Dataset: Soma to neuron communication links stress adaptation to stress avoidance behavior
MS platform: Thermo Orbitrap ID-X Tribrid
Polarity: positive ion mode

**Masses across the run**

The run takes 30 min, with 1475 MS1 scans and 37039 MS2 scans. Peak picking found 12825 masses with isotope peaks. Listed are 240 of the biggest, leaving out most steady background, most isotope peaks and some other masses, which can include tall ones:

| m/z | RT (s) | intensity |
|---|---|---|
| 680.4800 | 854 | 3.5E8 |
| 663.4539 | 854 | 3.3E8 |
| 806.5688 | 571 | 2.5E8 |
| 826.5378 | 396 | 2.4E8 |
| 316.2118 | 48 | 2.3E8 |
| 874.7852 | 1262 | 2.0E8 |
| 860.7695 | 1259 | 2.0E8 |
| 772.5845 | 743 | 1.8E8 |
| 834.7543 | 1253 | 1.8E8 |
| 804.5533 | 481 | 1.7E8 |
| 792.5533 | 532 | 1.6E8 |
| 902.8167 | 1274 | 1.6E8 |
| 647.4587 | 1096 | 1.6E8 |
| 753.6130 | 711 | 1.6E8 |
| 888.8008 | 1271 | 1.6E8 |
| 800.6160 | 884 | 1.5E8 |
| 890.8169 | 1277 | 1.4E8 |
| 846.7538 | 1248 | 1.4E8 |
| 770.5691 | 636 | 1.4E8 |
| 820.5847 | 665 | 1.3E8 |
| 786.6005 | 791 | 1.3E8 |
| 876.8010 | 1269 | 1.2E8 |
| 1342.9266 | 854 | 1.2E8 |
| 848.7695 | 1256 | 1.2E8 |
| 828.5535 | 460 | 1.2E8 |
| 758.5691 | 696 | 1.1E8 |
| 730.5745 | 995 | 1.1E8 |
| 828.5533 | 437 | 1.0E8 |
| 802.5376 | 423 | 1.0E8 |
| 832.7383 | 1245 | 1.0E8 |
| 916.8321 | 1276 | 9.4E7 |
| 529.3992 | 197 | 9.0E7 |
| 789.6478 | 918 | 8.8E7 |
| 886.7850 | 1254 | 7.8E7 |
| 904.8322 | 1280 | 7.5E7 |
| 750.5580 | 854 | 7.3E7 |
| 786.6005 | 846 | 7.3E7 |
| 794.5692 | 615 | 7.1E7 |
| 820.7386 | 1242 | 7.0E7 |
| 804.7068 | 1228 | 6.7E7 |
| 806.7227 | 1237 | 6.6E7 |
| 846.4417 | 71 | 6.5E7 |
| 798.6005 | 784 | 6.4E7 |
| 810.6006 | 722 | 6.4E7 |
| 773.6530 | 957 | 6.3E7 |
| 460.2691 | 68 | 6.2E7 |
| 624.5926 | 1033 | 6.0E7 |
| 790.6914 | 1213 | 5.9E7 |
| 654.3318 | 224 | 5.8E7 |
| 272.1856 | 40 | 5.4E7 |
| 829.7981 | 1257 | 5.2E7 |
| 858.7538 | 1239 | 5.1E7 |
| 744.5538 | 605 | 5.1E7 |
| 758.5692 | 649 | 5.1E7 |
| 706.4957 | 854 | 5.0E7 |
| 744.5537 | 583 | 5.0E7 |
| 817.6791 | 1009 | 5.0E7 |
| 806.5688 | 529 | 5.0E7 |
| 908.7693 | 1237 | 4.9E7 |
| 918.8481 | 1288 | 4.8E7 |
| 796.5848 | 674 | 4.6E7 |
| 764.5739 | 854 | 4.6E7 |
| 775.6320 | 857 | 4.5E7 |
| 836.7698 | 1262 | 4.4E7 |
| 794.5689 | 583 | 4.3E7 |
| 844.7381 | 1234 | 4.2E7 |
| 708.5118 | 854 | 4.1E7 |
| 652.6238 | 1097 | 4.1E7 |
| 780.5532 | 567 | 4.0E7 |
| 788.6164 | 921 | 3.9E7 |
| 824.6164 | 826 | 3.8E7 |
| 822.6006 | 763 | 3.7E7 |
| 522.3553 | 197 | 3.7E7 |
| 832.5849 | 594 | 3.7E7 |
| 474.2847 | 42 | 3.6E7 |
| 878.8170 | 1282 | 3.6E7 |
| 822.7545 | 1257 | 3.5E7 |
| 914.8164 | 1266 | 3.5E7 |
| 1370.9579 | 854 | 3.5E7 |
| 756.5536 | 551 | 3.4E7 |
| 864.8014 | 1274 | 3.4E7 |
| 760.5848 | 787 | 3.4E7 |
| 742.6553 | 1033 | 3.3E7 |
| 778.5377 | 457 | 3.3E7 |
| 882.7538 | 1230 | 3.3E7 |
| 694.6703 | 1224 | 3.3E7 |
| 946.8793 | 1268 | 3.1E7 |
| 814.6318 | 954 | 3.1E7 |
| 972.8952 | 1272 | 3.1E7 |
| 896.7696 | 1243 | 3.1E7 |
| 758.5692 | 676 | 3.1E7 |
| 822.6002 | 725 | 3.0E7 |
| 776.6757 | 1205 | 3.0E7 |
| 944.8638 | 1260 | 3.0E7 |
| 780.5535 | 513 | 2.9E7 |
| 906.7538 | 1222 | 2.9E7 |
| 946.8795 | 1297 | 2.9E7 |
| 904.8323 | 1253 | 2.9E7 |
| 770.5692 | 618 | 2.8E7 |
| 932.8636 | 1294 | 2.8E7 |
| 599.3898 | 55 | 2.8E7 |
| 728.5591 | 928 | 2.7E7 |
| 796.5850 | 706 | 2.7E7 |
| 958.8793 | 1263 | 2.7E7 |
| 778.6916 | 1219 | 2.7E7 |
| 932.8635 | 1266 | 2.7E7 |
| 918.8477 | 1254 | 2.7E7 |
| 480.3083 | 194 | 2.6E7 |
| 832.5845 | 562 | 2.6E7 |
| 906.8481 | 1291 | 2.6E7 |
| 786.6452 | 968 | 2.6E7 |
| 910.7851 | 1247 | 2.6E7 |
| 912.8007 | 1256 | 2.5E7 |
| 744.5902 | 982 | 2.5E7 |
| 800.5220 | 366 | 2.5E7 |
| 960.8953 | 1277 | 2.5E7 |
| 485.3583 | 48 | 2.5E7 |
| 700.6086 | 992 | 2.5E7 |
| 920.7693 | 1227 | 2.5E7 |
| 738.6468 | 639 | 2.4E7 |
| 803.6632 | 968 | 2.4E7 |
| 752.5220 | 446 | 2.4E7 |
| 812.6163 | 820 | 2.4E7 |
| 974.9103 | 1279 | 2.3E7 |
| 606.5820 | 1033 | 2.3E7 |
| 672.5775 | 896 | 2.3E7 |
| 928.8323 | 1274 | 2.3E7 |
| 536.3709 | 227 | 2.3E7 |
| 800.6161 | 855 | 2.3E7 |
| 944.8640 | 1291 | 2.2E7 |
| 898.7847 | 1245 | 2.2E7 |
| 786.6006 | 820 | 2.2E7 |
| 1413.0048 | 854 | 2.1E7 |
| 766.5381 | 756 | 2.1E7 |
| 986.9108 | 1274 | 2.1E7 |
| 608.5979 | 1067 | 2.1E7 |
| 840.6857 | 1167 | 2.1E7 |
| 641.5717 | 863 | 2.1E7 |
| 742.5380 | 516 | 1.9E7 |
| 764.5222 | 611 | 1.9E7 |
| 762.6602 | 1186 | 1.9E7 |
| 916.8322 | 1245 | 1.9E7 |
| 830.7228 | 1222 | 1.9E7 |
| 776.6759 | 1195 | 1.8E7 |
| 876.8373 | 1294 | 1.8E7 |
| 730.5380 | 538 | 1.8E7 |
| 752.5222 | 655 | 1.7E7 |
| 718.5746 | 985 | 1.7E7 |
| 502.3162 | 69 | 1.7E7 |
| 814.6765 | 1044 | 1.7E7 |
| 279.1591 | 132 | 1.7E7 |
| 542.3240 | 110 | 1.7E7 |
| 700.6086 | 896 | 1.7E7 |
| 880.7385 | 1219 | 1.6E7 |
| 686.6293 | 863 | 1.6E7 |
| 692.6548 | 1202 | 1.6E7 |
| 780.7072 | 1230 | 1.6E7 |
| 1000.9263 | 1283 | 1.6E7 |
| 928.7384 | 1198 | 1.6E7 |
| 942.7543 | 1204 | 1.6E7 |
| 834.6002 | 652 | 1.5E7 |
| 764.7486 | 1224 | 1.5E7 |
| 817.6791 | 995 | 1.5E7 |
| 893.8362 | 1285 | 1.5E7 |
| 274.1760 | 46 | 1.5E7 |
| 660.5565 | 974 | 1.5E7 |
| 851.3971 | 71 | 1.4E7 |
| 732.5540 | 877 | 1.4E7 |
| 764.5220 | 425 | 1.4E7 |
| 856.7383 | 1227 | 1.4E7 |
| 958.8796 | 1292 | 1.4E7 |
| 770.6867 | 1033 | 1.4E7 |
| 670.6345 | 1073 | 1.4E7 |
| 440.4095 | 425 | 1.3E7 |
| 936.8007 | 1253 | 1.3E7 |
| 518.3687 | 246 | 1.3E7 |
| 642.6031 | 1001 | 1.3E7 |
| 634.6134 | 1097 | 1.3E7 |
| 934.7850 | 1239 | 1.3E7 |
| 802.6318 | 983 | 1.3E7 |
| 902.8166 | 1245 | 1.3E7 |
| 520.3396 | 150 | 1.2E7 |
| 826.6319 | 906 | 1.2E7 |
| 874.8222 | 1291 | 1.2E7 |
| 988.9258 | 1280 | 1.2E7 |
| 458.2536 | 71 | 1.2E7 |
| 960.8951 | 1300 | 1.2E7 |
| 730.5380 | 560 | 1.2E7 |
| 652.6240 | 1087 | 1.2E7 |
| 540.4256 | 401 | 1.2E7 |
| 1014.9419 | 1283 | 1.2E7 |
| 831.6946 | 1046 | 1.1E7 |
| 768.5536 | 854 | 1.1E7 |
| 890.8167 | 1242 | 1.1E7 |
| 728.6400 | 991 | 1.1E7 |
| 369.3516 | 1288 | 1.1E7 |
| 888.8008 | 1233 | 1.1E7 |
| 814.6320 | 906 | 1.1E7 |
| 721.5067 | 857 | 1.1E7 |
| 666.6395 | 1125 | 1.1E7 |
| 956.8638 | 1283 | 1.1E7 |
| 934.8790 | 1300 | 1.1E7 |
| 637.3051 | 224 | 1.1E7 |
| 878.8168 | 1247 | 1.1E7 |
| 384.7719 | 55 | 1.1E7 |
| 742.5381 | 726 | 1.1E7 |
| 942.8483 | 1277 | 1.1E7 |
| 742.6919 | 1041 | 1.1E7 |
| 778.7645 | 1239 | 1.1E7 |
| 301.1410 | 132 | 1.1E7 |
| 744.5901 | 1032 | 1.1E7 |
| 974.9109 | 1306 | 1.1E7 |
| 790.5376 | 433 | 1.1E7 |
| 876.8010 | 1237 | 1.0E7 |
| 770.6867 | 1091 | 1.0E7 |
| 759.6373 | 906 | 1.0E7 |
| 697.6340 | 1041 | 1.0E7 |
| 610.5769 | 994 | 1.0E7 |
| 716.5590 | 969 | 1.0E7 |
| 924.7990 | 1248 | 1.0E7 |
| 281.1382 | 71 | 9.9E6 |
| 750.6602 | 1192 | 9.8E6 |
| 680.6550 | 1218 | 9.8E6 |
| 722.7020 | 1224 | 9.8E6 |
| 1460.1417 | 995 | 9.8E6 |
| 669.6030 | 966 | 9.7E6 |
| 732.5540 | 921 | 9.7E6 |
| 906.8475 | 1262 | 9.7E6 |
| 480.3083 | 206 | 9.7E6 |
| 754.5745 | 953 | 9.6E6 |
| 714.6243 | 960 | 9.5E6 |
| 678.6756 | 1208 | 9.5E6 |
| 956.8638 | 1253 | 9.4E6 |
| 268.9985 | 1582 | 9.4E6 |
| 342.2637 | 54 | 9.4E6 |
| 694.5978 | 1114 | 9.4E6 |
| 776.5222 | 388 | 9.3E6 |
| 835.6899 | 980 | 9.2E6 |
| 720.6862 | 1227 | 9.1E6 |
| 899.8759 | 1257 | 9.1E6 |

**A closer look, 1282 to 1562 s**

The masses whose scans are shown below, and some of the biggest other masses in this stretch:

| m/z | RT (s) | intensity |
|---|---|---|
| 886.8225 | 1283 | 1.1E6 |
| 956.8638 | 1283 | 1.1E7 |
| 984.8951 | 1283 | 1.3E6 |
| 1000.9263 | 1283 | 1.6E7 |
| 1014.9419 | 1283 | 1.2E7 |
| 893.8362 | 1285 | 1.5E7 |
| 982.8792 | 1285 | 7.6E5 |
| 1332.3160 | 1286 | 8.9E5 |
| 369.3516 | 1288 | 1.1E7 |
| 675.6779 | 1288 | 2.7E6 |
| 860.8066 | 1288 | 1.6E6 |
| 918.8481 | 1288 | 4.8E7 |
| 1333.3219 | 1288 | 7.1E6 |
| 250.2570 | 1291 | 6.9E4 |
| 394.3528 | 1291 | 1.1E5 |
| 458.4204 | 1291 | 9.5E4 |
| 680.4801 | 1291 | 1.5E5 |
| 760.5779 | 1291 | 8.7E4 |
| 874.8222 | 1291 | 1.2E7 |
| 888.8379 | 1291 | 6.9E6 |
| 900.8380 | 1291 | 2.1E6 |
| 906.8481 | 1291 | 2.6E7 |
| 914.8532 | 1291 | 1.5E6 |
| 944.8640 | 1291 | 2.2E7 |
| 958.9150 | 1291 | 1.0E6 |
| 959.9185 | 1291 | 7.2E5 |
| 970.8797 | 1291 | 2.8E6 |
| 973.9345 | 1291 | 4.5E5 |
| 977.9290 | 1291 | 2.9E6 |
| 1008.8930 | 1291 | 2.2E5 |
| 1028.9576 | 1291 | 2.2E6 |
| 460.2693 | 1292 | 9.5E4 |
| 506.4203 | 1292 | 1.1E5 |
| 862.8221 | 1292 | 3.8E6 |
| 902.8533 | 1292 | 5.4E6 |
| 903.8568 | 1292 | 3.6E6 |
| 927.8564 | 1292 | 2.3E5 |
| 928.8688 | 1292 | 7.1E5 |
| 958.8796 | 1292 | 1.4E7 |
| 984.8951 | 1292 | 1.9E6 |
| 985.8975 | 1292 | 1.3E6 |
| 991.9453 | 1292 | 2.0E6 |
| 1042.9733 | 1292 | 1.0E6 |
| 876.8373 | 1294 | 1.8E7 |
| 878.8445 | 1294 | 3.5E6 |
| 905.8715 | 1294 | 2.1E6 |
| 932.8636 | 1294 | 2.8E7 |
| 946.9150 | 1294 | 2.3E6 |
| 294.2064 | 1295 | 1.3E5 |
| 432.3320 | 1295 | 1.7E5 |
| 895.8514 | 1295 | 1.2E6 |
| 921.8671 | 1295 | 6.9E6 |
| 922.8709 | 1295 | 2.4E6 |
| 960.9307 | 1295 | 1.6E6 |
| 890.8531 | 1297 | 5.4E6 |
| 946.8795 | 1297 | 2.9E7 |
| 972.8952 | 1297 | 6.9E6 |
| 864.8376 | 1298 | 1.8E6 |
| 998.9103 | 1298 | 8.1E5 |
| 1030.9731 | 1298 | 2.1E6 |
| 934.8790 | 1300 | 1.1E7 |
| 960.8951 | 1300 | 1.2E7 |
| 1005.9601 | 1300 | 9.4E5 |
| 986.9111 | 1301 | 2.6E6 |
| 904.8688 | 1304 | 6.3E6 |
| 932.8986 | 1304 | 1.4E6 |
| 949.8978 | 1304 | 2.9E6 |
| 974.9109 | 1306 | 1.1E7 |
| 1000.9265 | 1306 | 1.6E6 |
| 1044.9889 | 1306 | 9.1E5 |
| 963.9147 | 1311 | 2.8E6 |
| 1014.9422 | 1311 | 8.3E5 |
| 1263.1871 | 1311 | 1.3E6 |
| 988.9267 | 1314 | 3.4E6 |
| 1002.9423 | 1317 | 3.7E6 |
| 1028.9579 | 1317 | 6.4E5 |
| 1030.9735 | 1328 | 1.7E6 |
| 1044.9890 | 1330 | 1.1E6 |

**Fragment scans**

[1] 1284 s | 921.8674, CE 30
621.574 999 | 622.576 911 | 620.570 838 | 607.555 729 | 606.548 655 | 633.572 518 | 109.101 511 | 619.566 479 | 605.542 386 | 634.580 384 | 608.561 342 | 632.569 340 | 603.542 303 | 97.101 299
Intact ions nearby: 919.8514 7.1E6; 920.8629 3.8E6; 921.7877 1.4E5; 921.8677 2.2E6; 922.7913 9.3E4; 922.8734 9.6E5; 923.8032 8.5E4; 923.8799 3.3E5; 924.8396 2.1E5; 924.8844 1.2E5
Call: Best ion formula, uncertain: C58H114NO6+. What was isolated is the M+1 isotope of that ion.

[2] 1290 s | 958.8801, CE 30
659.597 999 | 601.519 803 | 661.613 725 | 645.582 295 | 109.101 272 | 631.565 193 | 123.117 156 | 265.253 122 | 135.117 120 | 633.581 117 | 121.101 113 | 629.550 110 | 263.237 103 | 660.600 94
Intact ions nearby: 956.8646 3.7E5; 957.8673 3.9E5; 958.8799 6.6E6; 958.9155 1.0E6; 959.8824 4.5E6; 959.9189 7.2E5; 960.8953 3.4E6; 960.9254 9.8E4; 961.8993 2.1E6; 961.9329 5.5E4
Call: Lipid: TG 58:3 (C61H112O6, [M+NH4]+).
Assigned peaks:
  m/z 109.101 C8H13+
  m/z 121.101 C9H13+
  m/z 123.117 C9H15+
  m/z 135.117 C10H15+
  m/z 263.237 C18H31O+
  m/z 265.253 C18H33O+
  m/z 601.519 C39H69O4+
  m/z 629.550 C41H73O4+
  m/z 631.565 C41H75O4+
  m/z 633.581 C41H77O4+
  m/z 645.582 C42H77O4+
  m/z 659.597 C43H79O4+
  m/z 661.613 C43H81O4+

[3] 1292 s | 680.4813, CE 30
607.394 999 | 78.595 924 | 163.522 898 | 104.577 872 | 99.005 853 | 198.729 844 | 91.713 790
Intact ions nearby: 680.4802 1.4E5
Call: Best ion formula, uncertain: C42H67NO4P+. This ion alone may not settle the call. Much of the strong signal is not assigned to this ion.

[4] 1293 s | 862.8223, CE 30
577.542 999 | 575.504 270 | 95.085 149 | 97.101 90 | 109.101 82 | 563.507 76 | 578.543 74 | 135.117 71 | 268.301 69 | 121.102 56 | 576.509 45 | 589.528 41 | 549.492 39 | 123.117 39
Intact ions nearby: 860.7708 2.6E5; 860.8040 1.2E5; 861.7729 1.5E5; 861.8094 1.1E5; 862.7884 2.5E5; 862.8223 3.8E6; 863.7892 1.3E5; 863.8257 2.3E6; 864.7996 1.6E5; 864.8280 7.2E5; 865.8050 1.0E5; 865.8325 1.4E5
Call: Best ion formula, uncertain: C55H108NO5+.
Assigned peaks:
  m/z 95.085 C7H11+
  m/z 97.101 C7H13+
  m/z 109.101 C8H13+
  m/z 121.102 C9H13+
  m/z 135.117 C10H15+

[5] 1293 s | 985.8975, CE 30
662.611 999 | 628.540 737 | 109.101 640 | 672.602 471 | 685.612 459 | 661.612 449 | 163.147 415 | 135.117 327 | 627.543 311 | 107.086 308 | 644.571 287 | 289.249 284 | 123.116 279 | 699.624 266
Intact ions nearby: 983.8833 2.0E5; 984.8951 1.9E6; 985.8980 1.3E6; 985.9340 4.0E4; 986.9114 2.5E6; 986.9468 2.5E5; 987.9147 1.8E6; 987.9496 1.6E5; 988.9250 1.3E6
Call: The ion is C63H118NO6+. What was isolated is the M+1 isotope of that ion.

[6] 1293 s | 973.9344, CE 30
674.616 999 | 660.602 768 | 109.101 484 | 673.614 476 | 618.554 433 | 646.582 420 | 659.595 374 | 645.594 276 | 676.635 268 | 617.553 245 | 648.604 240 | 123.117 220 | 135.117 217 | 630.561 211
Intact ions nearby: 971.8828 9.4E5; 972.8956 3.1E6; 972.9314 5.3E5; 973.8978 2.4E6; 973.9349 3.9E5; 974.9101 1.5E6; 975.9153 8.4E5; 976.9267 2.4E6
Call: Low-mass fragments fit 135.117 C10H15+, 123.117 C9H15+, 109.101 C8H13+. No confident formula. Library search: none. The spectrum may be mixed.

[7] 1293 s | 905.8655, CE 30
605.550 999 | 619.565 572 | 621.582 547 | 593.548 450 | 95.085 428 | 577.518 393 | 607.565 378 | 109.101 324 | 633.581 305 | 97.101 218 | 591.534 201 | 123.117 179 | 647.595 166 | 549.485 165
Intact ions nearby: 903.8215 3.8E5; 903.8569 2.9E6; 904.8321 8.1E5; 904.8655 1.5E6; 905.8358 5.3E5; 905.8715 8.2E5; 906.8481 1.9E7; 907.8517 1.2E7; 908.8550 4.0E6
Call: Best ion formula, uncertain: C57H113N2O5+. This ion alone may not settle the call.
Assigned peaks:
  m/z 95.085 C7H11+
  m/z 97.101 C7H13+
  m/z 109.101 C8H13+
  m/z 123.117 C9H15+
  m/z 577.518 C37H69O4+
  m/z 591.534 C38H71O4+
  m/z 593.548 C38H73O4+
  m/z 605.550 C39H73O4+
  m/z 607.565 C39H75O4+
  m/z 619.565 C40H75O4+
  m/z 621.582 C40H77O4+
  m/z 633.581 C41H77O4+
  m/z 647.595 C42H79O4+

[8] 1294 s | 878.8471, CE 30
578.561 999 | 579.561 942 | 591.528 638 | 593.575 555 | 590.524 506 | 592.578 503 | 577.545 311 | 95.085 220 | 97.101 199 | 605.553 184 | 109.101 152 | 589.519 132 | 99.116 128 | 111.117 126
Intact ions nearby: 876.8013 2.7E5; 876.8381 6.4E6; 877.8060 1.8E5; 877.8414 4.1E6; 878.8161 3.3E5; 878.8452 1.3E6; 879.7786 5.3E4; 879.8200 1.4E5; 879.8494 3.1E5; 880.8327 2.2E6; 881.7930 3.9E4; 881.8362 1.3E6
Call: Low-mass fragments fit 111.117 C8H15+, 109.101 C8H13+, 99.116 C7H15+, 97.101 C7H13+, 95.085 C7H11+. No confident formula. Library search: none.

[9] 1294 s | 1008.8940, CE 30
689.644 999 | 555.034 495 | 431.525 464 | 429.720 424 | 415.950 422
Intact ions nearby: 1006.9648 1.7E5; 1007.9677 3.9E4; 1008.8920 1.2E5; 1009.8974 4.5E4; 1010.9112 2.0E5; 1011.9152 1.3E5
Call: Best ion formula, uncertain: C65H118NO6+. This scan alone may not settle the call. Much of the strong signal is not assigned to this ion.

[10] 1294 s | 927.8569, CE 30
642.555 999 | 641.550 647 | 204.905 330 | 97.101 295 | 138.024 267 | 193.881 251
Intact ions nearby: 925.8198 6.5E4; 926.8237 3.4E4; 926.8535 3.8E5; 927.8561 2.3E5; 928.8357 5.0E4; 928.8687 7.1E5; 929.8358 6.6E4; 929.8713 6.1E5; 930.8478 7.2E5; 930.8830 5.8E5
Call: Best ion formula, uncertain: C60H112NO5+.

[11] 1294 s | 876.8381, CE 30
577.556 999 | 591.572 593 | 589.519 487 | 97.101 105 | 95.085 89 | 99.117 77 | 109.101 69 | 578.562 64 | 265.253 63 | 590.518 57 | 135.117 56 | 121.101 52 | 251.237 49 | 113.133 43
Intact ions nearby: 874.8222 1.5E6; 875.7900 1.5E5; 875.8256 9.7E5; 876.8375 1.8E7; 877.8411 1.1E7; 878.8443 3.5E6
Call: Best ion formula, uncertain: C56H110NO5+.
Assigned peaks:
  m/z 95.085 C7H11+
  m/z 97.101 C7H13+
  m/z 99.117 C7H15+
  m/z 109.101 C8H13+
  m/z 113.133 C8H17+
  m/z 121.101 C9H13+
  m/z 135.117 C10H15+
  m/z 251.237 C17H31O+
  m/z 577.556 C38H73O3+
  m/z 591.572 C39H75O3+

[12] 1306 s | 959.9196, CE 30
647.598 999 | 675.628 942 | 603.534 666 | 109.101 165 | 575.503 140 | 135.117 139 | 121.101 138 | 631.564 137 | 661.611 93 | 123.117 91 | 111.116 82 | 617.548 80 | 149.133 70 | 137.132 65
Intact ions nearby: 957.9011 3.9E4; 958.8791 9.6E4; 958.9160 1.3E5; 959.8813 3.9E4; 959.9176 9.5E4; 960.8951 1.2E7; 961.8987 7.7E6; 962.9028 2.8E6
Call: Low-mass fragments fit 149.133 C11H17+, 137.132 C10H17+, 123.117 C9H15+, 121.101 C9H13+, 111.116 C8H15+, 109.101 C8H13+. No confident formula. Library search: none.

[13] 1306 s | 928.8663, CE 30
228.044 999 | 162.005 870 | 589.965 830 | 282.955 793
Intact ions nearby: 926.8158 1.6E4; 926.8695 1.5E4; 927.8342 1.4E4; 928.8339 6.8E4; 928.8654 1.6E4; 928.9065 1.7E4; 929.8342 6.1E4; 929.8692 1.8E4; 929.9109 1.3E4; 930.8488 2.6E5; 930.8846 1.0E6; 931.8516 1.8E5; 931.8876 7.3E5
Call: Best ion formula, uncertain: C60H114NO5+. This scan alone may not settle the call. Much of the strong signal is not assigned to this ion. The spectrum may be mixed.

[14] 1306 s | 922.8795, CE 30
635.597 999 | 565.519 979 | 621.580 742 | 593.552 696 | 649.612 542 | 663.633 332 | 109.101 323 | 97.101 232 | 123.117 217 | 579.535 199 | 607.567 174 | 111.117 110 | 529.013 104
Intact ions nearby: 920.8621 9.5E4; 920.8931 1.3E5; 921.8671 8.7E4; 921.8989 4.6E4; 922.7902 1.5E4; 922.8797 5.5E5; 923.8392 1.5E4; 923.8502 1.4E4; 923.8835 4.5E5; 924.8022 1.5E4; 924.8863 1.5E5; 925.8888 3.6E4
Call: triacylglycerol; TG 55:0; C58H112O6; [M+NH4]+.
Assigned peaks:
  m/z 97.101 C7H13+
  m/z 109.101 C8H13+
  m/z 111.117 C8H15+
  m/z 123.117 C9H15+
  m/z 565.519 C36H69O4+
  m/z 579.535 C37H71O4+
  m/z 607.567 C39H75O4+
  m/z 621.580 C40H77O4+
  m/z 635.597 C41H79O4+
  m/z 649.612 C42H81O4+

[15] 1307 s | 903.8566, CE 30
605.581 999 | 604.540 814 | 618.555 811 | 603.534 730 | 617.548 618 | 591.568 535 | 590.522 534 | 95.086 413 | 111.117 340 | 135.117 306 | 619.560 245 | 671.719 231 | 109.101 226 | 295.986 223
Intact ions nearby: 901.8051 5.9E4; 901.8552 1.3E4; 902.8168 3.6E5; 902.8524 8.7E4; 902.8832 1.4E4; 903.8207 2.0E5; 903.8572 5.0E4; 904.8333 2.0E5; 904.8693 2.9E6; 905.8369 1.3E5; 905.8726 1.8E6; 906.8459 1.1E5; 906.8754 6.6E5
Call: Best ion formula, uncertain: C58H112NO5+. What was isolated is the M+1 isotope of that ion. The spectrum may be mixed.

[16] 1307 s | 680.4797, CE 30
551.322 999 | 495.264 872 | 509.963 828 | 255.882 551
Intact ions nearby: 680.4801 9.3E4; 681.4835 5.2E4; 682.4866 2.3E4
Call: The ion is C42H67NO4P+. This ion alone may not settle the call. Much of the strong signal is not assigned to this ion.

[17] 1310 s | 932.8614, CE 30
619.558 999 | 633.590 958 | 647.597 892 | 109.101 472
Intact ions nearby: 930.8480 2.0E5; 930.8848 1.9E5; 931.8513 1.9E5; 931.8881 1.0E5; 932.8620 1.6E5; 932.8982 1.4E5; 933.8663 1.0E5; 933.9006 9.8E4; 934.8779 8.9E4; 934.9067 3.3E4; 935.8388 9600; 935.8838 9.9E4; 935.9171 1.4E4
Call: Best ion formula, uncertain: C59H114NO6+.

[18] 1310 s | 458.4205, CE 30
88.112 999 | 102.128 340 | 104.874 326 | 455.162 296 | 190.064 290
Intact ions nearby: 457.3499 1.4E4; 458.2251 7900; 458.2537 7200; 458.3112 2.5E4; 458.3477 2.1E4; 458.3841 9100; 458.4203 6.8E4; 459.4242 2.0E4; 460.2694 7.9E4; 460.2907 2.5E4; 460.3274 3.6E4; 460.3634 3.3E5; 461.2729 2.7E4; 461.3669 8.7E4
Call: Best ion formula, uncertain: C27H56NO4+. The spectrum may be mixed.
Assigned peaks:
  m/z 88.112 C5H14N+
  m/z 102.128 C6H16N+

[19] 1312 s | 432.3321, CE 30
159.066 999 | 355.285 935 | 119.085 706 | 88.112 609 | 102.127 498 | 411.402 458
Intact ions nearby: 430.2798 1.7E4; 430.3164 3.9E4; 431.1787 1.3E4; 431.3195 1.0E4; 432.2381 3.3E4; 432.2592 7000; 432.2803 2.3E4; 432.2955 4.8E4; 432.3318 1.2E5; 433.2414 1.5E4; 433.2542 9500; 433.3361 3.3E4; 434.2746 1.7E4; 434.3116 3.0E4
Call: The ion is C23H46NO6+.
Assigned peaks:
  m/z 119.085 C9H11+
  m/z 159.066 C7H11O4+

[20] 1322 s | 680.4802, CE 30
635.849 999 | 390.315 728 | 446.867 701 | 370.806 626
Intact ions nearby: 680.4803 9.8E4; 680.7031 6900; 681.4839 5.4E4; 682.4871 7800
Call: Best ion formula, uncertain: C42H67NO4P+. This scan alone may not settle the call. Much of the strong signal is not assigned to this ion.

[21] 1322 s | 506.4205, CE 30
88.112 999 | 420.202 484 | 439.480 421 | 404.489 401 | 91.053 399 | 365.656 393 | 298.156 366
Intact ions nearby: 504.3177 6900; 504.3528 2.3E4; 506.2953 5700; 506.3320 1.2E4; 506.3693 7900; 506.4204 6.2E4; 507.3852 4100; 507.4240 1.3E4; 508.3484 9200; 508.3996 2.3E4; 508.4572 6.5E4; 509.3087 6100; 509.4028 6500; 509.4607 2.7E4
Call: Best ion formula, uncertain: C31H56NO4+. This scan alone may not settle the call. Much of the strong signal is not assigned to this ion.

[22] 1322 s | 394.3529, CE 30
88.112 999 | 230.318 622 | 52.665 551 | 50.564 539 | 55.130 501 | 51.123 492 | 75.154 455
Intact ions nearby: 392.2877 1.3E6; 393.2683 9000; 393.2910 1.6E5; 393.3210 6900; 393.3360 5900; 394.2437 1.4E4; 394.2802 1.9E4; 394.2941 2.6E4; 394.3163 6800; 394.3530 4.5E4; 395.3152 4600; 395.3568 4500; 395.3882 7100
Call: Best ion formula, uncertain: C21H48NO5+. This scan alone may not settle the call. Much of the strong signal is not assigned to this ion. The spectrum may be mixed.

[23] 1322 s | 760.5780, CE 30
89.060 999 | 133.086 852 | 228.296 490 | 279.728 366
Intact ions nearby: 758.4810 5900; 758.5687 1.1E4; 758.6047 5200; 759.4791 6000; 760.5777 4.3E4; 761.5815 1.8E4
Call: Ion C38H82NO13+, likely [M+NH4]+ of C38H78O13; structure open.
Chance of each structure for C38H78O13 [M+NH4]+:
  CCCCCCCCCCCCCCOCCOCCOCCOCCOCCOCCOCCOCCOCCOCCOCCOCCO, p=0.18
  CCCCCCCOCCOCCOCCOCCOCCOCCOCCOCCOCCOCCOCCOCCOCCCCCCC, p=0.05
  CCCCCCCCOCCOCCOCCOCCOCCOCCOCCOCCOCCOCCOCCOCCOCCCCCC, p=0.05
  none of these, p=0.72
Assigned peaks:
  m/z 89.060 C4H9O2+
  m/z 133.086 C6H13O3+

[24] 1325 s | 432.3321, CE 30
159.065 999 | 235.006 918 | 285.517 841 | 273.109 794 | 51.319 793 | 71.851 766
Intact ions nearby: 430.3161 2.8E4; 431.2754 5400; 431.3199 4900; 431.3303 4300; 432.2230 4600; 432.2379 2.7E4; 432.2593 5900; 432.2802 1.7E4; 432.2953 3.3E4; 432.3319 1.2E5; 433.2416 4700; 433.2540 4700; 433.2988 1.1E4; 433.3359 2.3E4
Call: The ion is C23H46NO6+. This scan alone may not settle the call. Much of the strong signal is not assigned to this ion.

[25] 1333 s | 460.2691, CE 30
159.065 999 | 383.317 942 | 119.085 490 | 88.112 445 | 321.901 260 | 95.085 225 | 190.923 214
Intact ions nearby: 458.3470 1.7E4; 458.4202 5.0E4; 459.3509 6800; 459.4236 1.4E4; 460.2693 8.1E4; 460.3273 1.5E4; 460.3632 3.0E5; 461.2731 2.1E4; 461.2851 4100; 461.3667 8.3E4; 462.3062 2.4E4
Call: Low-mass fragments fit 119.085 C9H11+, 95.085 C7H11+, 88.112 C5H14N+. No confident formula. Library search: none. The spectrum may be mixed.

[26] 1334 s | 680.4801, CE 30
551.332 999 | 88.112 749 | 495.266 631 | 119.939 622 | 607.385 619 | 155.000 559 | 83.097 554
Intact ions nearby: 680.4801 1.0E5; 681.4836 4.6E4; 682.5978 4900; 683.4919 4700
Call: Best ion formula, uncertain: C42H67NO4P+. This scan alone may not settle the call.

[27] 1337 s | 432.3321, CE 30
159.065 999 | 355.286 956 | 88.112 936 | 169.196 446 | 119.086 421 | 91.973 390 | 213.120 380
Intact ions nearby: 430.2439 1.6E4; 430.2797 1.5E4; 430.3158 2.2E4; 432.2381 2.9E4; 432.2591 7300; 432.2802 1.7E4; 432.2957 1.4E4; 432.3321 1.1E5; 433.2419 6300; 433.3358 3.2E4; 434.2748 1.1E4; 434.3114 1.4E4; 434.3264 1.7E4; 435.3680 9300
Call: The ion is C23H46NO6+.
Assigned peaks:
  m/z 119.086 C9H11+
  m/z 159.065 C7H11O4+
  m/z 169.196 C12H25+

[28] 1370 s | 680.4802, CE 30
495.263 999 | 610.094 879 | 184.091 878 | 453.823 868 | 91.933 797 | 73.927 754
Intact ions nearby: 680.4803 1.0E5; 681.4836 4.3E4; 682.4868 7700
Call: Best ion formula, uncertain: C42H67NO4P+. This scan alone may not settle the call. Much of the strong signal is not assigned to this ion.

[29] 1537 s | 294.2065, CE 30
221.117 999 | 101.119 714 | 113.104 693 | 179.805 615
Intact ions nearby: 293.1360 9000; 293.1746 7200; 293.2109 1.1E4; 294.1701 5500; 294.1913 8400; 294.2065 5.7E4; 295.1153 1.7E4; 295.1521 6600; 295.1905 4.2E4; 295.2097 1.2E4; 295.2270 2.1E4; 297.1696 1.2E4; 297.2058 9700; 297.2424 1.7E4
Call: The ion is C17H28NO3+.
Assigned peaks:
  m/z 221.117 C13H17O3+

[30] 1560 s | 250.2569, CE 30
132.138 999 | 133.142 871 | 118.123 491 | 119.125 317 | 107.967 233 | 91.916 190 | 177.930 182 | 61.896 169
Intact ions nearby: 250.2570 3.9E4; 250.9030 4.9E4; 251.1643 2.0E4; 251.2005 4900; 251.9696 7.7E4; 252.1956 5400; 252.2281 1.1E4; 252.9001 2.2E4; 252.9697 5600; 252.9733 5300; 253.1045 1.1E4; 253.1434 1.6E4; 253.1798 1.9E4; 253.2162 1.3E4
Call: No confident formula. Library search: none. The spectrum may be mixed.

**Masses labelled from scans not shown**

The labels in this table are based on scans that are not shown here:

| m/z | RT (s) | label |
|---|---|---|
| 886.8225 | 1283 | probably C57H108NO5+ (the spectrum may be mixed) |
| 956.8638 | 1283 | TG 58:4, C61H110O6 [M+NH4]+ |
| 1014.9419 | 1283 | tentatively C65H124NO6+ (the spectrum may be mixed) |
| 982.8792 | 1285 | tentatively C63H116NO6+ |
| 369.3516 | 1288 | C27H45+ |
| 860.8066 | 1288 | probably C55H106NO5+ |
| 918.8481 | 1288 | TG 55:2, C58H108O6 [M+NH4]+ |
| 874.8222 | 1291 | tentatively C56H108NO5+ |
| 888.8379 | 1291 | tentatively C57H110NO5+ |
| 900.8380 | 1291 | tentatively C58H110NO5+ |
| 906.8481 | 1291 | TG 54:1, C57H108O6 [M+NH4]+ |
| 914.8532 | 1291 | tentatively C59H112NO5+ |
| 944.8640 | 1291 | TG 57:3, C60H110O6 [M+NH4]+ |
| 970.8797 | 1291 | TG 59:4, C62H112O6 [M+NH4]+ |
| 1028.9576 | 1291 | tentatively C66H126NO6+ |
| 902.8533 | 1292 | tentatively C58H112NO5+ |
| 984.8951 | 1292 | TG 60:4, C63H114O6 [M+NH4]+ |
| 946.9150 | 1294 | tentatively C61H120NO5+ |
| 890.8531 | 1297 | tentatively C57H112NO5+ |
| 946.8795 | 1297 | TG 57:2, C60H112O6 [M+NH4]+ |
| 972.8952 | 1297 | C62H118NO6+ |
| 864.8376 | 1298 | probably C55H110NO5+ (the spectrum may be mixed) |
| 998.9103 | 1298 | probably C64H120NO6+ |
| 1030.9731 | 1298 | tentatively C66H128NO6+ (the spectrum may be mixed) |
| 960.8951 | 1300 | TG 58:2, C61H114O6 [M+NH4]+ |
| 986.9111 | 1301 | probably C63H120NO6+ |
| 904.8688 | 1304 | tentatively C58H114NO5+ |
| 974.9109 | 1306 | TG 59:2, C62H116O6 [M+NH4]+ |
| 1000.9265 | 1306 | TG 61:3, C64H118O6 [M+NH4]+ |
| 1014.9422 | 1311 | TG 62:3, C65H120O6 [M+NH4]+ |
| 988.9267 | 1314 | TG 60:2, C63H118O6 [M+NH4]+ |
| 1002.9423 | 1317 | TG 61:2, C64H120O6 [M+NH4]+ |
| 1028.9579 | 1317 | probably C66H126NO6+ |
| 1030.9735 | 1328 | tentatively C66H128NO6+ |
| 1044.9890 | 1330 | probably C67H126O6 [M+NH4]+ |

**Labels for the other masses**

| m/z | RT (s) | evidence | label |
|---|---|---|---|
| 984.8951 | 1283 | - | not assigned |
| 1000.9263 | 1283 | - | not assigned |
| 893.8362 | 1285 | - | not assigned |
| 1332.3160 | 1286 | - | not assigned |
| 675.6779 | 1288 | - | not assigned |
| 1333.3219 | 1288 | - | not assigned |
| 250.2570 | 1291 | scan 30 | not assigned |
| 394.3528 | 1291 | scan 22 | tentatively C21H48NO5+ (the spectrum may be mixed) |
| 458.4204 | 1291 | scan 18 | tentatively C27H56NO4+ (the spectrum may be mixed) |
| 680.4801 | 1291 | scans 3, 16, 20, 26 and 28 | tentatively C42H67NO4P+ (the spectrum may be mixed) |
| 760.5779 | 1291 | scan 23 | probably C38H78O13 [M+NH4]+ |
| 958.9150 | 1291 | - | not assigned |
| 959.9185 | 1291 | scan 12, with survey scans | probably an isotope peak of 958.9150 |
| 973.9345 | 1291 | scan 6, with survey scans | probably an isotope peak of 972.9306 |
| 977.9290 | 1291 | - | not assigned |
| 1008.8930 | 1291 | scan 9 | tentatively C65H118NO6+ (the spectrum may be mixed) |
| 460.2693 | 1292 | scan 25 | not assigned |
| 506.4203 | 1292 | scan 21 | tentatively C31H56NO4+ (the spectrum may be mixed) |
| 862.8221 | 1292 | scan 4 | tentatively C55H108NO5+ |
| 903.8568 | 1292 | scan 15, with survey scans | probably an isotope peak of 902.8533 |
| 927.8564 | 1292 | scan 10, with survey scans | probably an isotope peak of 926.8534 |
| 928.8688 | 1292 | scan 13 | tentatively C60H114NO5+ (the spectrum may be mixed) |
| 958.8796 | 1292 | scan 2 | TG 58:3, C61H112O6 [M+NH4]+ |
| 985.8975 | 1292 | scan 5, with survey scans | probably an isotope peak of 984.8951 |
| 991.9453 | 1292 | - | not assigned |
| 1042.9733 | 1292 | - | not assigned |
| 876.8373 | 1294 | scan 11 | tentatively C56H110NO5+ |
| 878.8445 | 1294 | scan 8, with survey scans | probably an isotope peak of 876.8373 |
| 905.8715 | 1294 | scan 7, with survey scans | probably an isotope peak of 904.8659, and not the ion that its scan alone suggests |
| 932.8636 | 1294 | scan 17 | tentatively C59H114NO6+ |
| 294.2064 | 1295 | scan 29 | C17H28NO3+ |
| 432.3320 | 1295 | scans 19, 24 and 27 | C23H46NO6+ |
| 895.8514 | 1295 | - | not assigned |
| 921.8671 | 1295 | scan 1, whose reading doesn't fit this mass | not assigned |
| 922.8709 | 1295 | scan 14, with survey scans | probably an isotope peak of 921.8671, and not the ion that its scan alone suggests |
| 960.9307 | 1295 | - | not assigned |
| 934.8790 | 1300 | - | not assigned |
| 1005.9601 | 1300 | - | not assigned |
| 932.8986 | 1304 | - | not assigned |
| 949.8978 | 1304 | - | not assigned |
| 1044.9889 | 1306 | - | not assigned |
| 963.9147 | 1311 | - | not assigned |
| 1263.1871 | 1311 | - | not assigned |